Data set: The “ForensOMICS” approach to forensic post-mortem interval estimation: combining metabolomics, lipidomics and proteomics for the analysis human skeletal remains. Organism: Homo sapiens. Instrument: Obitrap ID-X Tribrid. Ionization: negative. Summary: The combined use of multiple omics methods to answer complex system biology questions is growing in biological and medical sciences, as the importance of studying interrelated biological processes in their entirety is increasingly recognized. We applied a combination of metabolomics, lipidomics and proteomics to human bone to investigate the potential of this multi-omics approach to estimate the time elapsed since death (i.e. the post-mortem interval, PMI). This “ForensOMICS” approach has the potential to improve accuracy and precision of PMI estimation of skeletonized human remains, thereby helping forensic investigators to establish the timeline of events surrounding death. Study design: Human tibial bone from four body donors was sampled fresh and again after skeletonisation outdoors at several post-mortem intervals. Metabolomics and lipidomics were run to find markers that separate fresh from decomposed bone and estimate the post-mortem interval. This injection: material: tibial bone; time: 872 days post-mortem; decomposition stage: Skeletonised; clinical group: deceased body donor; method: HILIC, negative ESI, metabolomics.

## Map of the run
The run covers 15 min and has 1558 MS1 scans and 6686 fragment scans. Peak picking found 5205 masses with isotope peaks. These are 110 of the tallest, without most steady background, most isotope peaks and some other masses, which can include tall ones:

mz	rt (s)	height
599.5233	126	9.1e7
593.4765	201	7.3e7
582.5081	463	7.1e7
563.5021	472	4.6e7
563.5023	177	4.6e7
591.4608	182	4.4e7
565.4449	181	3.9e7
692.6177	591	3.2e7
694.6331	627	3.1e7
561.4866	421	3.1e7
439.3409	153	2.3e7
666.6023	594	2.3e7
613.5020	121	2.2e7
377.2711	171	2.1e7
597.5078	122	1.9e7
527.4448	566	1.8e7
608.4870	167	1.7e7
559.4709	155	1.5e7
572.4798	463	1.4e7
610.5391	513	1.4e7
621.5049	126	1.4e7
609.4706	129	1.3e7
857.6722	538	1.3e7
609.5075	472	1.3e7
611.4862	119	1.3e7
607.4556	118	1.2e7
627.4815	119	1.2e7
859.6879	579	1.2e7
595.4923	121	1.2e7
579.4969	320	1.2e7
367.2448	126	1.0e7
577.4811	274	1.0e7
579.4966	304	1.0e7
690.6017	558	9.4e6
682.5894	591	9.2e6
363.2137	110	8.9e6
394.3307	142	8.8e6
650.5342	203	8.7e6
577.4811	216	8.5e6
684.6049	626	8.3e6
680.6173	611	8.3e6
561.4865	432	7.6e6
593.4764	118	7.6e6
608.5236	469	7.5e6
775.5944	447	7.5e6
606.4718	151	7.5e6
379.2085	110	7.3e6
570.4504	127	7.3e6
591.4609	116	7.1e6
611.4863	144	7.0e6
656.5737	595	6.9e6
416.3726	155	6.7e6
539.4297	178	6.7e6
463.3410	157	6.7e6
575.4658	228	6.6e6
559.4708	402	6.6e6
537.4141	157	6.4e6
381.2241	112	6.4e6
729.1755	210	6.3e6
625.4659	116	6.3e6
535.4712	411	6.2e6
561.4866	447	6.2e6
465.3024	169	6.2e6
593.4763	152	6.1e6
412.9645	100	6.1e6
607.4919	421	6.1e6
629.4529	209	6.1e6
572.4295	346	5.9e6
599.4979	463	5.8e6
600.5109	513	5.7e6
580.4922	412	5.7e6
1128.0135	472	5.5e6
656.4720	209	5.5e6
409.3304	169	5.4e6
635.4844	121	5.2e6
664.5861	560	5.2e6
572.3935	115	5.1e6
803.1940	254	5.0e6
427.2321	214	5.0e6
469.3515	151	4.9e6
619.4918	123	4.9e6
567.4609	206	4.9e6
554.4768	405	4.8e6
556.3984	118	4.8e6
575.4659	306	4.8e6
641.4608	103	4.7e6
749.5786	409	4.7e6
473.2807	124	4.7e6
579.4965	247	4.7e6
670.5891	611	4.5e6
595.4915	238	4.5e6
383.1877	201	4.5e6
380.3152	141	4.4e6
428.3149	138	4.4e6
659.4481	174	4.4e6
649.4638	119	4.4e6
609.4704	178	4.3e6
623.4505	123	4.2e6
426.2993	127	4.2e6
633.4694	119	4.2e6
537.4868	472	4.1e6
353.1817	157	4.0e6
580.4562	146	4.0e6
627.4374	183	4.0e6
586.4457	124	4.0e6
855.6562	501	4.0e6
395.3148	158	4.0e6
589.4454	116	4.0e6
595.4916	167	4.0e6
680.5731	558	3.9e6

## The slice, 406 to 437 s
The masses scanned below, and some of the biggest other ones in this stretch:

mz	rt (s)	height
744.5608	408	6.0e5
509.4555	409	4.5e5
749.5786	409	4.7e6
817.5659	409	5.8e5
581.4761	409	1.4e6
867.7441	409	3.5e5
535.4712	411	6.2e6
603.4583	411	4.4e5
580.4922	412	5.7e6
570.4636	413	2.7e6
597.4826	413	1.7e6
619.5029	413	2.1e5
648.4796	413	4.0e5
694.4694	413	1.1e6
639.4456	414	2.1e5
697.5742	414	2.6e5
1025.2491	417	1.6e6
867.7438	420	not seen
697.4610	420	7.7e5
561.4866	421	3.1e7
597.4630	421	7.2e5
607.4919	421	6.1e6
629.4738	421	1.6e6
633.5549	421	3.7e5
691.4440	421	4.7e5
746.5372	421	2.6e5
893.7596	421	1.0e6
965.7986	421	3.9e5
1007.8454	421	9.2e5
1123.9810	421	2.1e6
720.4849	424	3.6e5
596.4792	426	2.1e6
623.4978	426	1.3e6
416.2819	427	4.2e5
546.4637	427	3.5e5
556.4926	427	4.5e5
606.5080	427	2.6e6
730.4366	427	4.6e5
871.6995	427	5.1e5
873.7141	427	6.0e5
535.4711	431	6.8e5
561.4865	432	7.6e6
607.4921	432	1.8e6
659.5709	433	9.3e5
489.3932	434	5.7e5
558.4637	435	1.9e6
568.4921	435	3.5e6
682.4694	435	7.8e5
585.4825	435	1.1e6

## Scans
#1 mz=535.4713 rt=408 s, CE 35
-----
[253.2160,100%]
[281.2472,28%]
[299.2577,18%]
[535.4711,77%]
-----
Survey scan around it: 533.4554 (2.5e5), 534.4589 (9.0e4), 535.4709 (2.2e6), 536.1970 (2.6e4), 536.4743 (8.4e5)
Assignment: The ion is C34H63O4-. Likely class: Fatty Acyls.
Peak assignments:
m/z 253.2160 C16H29O2-
m/z 281.2472 C18H33O2-
m/z 299.2577 C18H35O3-
m/z 535.4711 C34H63O4- precursor

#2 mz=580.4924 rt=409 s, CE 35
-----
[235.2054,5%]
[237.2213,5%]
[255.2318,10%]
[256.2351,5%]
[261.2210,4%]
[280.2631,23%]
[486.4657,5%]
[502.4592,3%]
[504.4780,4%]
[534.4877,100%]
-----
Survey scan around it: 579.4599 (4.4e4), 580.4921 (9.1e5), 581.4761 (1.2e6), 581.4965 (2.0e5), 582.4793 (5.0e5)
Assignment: The ion is C35H66NO5-. Likely class: Fatty Acyls.
Peak assignments:
m/z 235.2054 C16H27O-
m/z 237.2213 C16H29O-
m/z 255.2318 C16H31O2-
m/z 261.2210 C18H29O-
m/z 280.2631 C18H34NO-
m/z 486.4657 C33H60NO- loss of C2H6O4
m/z 504.4780 C33H62NO2- loss of C2H4O3
m/z 534.4877 C34H64NO3- loss of CH2O2

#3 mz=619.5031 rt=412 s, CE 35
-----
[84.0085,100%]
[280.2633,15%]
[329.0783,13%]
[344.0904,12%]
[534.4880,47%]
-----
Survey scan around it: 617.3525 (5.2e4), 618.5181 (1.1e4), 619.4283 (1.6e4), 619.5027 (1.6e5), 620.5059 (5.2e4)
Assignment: Formula candidates: C37H67N2O5- 0.44. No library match.

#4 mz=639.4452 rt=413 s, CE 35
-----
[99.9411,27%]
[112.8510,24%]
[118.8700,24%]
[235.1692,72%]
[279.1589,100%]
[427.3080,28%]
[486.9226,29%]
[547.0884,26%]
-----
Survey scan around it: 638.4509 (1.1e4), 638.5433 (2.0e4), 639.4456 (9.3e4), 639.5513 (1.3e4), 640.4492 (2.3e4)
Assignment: Ion formula probably C36H63O9-. This scan alone may not settle the call.
Peak assignments:
m/z 235.1692 C15H23O2-
m/z 279.1589 C16H23O4-
m/z 427.3080 C24H43O6-

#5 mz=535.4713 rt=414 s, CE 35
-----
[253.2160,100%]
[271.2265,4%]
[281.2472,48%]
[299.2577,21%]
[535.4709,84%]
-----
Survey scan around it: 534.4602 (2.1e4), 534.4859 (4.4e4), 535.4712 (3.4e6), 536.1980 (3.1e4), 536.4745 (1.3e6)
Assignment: The ion is C34H63O4-. Likely class: Fatty Acyls.
Peak assignments:
m/z 253.2160 C16H29O2-
m/z 281.2472 C18H33O2-
m/z 299.2577 C18H35O3-
m/z 535.4709 C34H63O4- precursor

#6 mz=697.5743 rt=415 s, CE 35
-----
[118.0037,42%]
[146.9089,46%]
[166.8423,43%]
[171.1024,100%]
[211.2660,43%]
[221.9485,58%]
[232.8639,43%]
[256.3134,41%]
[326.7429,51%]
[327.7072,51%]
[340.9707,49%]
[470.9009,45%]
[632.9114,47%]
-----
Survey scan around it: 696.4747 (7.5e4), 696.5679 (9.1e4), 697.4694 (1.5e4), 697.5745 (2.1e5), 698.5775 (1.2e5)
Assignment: Reads as inorganic or metal-containing ion.

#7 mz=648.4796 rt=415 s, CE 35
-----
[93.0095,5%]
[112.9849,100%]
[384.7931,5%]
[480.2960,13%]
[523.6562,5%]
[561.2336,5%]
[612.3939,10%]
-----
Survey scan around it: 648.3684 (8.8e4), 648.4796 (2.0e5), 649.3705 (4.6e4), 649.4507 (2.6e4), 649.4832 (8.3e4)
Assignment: Elutes with scan 2, and together they fit one molecule, C34H65NO3, as [M+HCOO]- there and [M+HCOO+HCOONa]- here. The ion is then C36H67NNaO7-.
Peak assignments:
m/z 112.9849 C2H2NaO4-
m/z 480.2960 C24H43NNaO7-

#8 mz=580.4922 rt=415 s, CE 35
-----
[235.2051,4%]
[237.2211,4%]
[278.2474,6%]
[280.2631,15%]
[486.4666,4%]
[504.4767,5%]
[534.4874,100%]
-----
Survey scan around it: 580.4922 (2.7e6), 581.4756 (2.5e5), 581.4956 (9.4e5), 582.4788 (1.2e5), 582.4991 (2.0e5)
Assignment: The ion is C35H66NO5-. Likely class: Fatty Acyls.
Peak assignments:
m/z 235.2051 C16H27O-
m/z 237.2211 C16H29O-
m/z 278.2474 C18H32NO-
m/z 280.2631 C18H34NO-
m/z 504.4767 C33H62NO2- loss of C2H4O3
m/z 534.4874 C34H64NO3- loss of CH2O2

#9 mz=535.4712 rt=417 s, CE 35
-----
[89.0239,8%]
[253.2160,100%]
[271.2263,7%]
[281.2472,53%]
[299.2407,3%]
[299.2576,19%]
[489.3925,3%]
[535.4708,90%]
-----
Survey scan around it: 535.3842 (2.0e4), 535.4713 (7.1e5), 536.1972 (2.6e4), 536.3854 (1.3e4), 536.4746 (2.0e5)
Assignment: The ion is C34H63O4-. Likely class: Fatty Acyls.
Peak assignments:
m/z 89.0239 C3H5O3-
m/z 253.2160 C16H29O2-
m/z 271.2263 C16H31O3-
m/z 281.2472 C18H33O2-
m/z 299.2576 C18H35O3-
m/z 535.4708 C34H63O4- precursor

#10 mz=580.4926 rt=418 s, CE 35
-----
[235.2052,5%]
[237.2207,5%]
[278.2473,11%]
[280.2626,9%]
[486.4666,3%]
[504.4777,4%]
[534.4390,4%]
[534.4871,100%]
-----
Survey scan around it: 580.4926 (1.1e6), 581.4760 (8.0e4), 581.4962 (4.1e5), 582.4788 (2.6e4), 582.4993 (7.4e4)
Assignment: The ion is C35H66NO5-. Likely class: Fatty Acyls.
Peak assignments:
m/z 235.2052 C16H27O-
m/z 237.2207 C16H29O-
m/z 278.2473 C18H32NO-
m/z 280.2626 C18H34NO-
m/z 504.4777 C33H62NO2- loss of C2H4O3
m/z 534.4871 C34H64NO3- loss of CH2O2

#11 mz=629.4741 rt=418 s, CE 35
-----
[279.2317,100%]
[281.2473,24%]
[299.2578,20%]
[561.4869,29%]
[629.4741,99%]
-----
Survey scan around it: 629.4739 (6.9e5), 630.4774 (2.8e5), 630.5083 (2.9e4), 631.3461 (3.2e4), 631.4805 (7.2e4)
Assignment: The ion is C37H66NaO6-. Another ion of the same compound would help confirm this.
Peak assignments:
m/z 299.2578 C18H35O3-
m/z 629.4741 C37H66NaO6- precursor

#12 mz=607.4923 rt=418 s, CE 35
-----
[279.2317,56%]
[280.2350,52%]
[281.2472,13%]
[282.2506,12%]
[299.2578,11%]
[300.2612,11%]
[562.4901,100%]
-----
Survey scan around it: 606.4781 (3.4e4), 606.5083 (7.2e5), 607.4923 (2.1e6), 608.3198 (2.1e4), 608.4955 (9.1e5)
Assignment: The ion is C37H67O6-. Likely class: Fatty Acyls.
Peak assignments:
m/z 279.2317 C18H31O2-
m/z 281.2472 C18H33O2-
m/z 299.2578 C18H35O3-

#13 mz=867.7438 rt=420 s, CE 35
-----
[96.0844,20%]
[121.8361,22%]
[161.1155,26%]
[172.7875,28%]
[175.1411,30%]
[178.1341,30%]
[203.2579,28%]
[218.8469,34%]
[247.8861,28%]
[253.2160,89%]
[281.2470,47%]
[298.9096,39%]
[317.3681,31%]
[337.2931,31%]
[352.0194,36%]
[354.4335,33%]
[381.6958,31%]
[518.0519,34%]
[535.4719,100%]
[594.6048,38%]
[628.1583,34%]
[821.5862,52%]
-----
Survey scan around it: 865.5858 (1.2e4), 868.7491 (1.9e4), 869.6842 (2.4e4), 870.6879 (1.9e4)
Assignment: Ion C56H99O6-, likely [M-H]- of C56H100O6; structure open. Some main peaks are unassigned, so the spectrum may be mixed.

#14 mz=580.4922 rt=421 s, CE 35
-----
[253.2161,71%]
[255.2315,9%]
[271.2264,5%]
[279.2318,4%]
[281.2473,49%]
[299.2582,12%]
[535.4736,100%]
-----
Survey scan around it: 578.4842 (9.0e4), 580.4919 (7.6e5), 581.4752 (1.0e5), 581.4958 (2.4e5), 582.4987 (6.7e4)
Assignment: The ion is C35H66NO5-. Likely class: Fatty Acyls. This scan alone may not settle the call.
Peak assignments:
m/z 253.2161 C16H29O2-
m/z 255.2315 C16H31O2-
m/z 271.2264 C16H31O3-
m/z 281.2473 C18H33O2-
m/z 299.2582 C18H35O3-
m/z 535.4736 C34H63O4- loss of CH3NO

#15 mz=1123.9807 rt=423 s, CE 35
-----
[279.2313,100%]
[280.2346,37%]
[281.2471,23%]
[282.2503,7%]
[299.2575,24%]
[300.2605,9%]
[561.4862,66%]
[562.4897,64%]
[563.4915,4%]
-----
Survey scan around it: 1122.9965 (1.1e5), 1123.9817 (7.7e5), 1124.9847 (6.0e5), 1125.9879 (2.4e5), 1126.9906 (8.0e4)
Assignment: Appears at about the same time as scan 12, and together they fit one molecule, C36H66O4, as [M+HCOO]- there and [2M-H]- here. So this ion is probably C72H131O8-.

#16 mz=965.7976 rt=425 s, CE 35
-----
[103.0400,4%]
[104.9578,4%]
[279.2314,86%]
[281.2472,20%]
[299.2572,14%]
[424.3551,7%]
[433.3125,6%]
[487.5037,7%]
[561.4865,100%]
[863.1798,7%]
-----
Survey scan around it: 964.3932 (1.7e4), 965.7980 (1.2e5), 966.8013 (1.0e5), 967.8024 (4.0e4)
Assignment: Ion formula probably C65H105O5-.
Peak assignments:
m/z 279.2314 C18H31O2-
m/z 281.2472 C18H33O2-
m/z 299.2572 C18H35O3-
m/z 433.3125 C30H41O2-
m/z 561.4865 C36H65O4-

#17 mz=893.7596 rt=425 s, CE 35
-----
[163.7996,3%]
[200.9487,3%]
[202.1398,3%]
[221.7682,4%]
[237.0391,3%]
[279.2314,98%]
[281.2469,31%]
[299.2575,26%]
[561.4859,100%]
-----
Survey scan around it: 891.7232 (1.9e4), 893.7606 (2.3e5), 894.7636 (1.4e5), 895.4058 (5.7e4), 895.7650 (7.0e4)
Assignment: Ion formula probably C58H101O6-.
Peak assignments:
m/z 279.2314 C18H31O2-
m/z 281.2469 C18H33O2-
m/z 299.2575 C18H35O3-
m/z 561.4859 C36H65O4-

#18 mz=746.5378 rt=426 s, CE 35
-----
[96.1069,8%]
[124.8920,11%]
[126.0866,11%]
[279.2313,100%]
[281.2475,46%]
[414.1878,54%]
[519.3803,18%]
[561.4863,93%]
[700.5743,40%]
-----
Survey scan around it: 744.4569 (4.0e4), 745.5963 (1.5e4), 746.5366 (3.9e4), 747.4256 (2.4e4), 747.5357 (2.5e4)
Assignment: Formula candidates: C40H77NO9P- 0.18. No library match.

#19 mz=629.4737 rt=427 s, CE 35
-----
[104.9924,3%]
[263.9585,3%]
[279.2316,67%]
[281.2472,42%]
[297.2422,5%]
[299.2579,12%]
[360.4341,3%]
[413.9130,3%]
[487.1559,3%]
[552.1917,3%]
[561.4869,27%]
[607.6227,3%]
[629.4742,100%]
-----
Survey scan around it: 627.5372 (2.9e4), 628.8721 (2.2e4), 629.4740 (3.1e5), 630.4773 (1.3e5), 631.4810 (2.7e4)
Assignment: Comes out with scan 12, and together they fit one molecule, C36H66O4, as [M+HCOO]- there and [M-H+HCOONa]- here. The ion is then C37H66NaO6-.
Peak assignments:
m/z 299.2579 C18H35O3-
m/z 629.4742 C37H66NaO6- precursor

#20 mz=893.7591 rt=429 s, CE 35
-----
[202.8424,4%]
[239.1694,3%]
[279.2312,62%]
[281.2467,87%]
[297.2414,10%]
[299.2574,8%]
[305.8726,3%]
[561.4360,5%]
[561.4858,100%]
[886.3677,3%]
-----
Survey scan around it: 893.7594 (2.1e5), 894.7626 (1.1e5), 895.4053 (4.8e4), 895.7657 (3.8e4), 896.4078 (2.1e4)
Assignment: Ion formula probably C58H101O6-.
Peak assignments:
m/z 279.2312 C18H31O2-
m/z 281.2467 C18H33O2-
m/z 297.2414 C18H33O3-
m/z 299.2574 C18H35O3-
m/z 561.4858 C36H65O4-

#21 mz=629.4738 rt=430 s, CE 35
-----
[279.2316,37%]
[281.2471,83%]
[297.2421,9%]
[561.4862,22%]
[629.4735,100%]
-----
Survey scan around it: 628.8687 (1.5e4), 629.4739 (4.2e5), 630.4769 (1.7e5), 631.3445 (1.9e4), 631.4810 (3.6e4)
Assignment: Comes out with scan 12, and together they fit one molecule, C36H66O4, as [M+HCOO]- there and [M-H+HCOONa]- here. So this ion is probably C37H66NaO6-.

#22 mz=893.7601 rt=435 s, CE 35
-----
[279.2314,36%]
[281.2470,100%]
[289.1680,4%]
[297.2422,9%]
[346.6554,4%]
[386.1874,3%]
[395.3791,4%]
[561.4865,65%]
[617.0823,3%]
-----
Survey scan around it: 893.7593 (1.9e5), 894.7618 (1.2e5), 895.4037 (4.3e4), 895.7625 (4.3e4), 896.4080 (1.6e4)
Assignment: Ion formula probably C58H101O6-.
Peak assignments:
m/z 279.2314 C18H31O2-
m/z 281.2470 C18H33O2-
m/z 297.2422 C18H33O3-
m/z 561.4865 C36H65O4-

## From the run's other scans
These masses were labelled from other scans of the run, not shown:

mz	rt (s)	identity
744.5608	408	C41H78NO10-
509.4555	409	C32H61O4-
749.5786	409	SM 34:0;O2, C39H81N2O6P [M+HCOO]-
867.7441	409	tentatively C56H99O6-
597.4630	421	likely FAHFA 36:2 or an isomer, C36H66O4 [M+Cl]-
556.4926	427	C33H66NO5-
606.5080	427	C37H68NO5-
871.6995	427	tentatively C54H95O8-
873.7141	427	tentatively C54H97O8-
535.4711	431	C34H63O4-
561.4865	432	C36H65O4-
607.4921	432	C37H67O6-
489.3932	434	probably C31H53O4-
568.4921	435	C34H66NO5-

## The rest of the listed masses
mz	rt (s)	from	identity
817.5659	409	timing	probably [M+HCOO+HCOONa]- of the molecule that gives 749.5786 (SM 34:0;O2)
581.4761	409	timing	probably [M+HCOO]- of the molecule that gives 535.4712 (C34H64O4)
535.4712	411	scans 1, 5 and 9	C34H63O4-, which with 581.4761 and 603.4583 fits [M-H]- of C34H64O4
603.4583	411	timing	probably [M-H+HCOONa]- of the molecule that gives 535.4712 (C34H64O4)
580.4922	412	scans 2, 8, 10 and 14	C35H66NO5-, which with 570.4636, 597.4826 and 648.4796 fits [M+HCOO]- of C34H65NO3
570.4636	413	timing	probably [M+Cl]- of the molecule that gives 580.4922 (C34H65NO3)
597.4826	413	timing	probably [M+NO3]- of the molecule that gives 580.4922 (C34H65NO3)
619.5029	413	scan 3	no label
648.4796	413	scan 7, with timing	probably [M+HCOO+HCOONa]- of the molecule that gives 580.4922 (C34H65NO3)
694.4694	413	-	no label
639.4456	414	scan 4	tentatively C36H63O9-
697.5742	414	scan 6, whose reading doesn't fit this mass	no label
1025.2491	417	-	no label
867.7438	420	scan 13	probably C56H100O6 [M-H]- (the spectrum may be mixed) (not in the survey scan, so doubtful)
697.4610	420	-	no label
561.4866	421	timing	probably [M-H]- of the molecule that gives 597.4630 (likely FAHFA 36:2 or an isomer)
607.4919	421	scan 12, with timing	probably [M+HCOO]- of the molecule that gives 597.4630 (likely FAHFA 36:2 or an isomer)
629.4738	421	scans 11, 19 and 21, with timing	probably [M-H+HCOONa]- of the molecule that gives 597.4630 (likely FAHFA 36:2 or an isomer)
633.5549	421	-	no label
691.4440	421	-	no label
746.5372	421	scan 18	no label
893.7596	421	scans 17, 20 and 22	tentatively C58H101O6-
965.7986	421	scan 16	tentatively C65H105O5-
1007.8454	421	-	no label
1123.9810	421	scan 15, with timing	probably [2M-H]- of the molecule that gives 597.4630 (likely FAHFA 36:2 or an isomer)
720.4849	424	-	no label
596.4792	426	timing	probably [M+Cl]- of the molecule that gives 606.5080 (C36H67NO3)
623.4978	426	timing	probably [M+NO3]- of the molecule that gives 606.5080 (C36H67NO3)
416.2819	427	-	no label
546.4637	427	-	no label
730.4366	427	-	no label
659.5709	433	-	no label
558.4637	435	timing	probably [M+Cl]- of the molecule that gives 568.4921 (C33H65NO3)
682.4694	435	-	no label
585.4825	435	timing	probably [M+NO3]- of the molecule that gives 568.4921 (C33H65NO3)

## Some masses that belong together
- At 409 s, 2 masses probably come from one molecule, SM 34:0;O2 (C39H81N2O6P): 749.5786 [M+HCOO]- and 817.5659 [M+HCOO+HCOONa]-.
- At 411 s, 3 masses probably come from one molecule, C34H64O4: 535.4712 [M-H]-, 581.4761 [M+HCOO]- and 603.4583 [M-H+HCOONa]-.
- At 412 s, 4 masses probably come from one molecule, C34H65NO3: 580.4922 [M+HCOO]-, 570.4636 [M+Cl]-, 597.4826 [M+NO3]- and 648.4796 [M+HCOO+HCOONa]-.
- At 421 s, 5 masses probably come from one molecule, likely FAHFA 36:2 or an isomer (C36H66O4): 597.4630 [M+Cl]-, 561.4866 [M-H]-, 607.4919 [M+HCOO]-, 629.4738 [M-H+HCOONa]- and 1123.9810 [2M-H]-.
- At 427 s, 3 masses probably come from one molecule, C36H67NO3: 606.5080 [M+HCOO]-, 596.4792 [M+Cl]- and 623.4978 [M+NO3]-.
- At 435 s, 3 masses probably come from one molecule, C33H65NO3: 568.4921 [M+HCOO]-, 558.4637 [M+Cl]- and 585.4825 [M+NO3]-.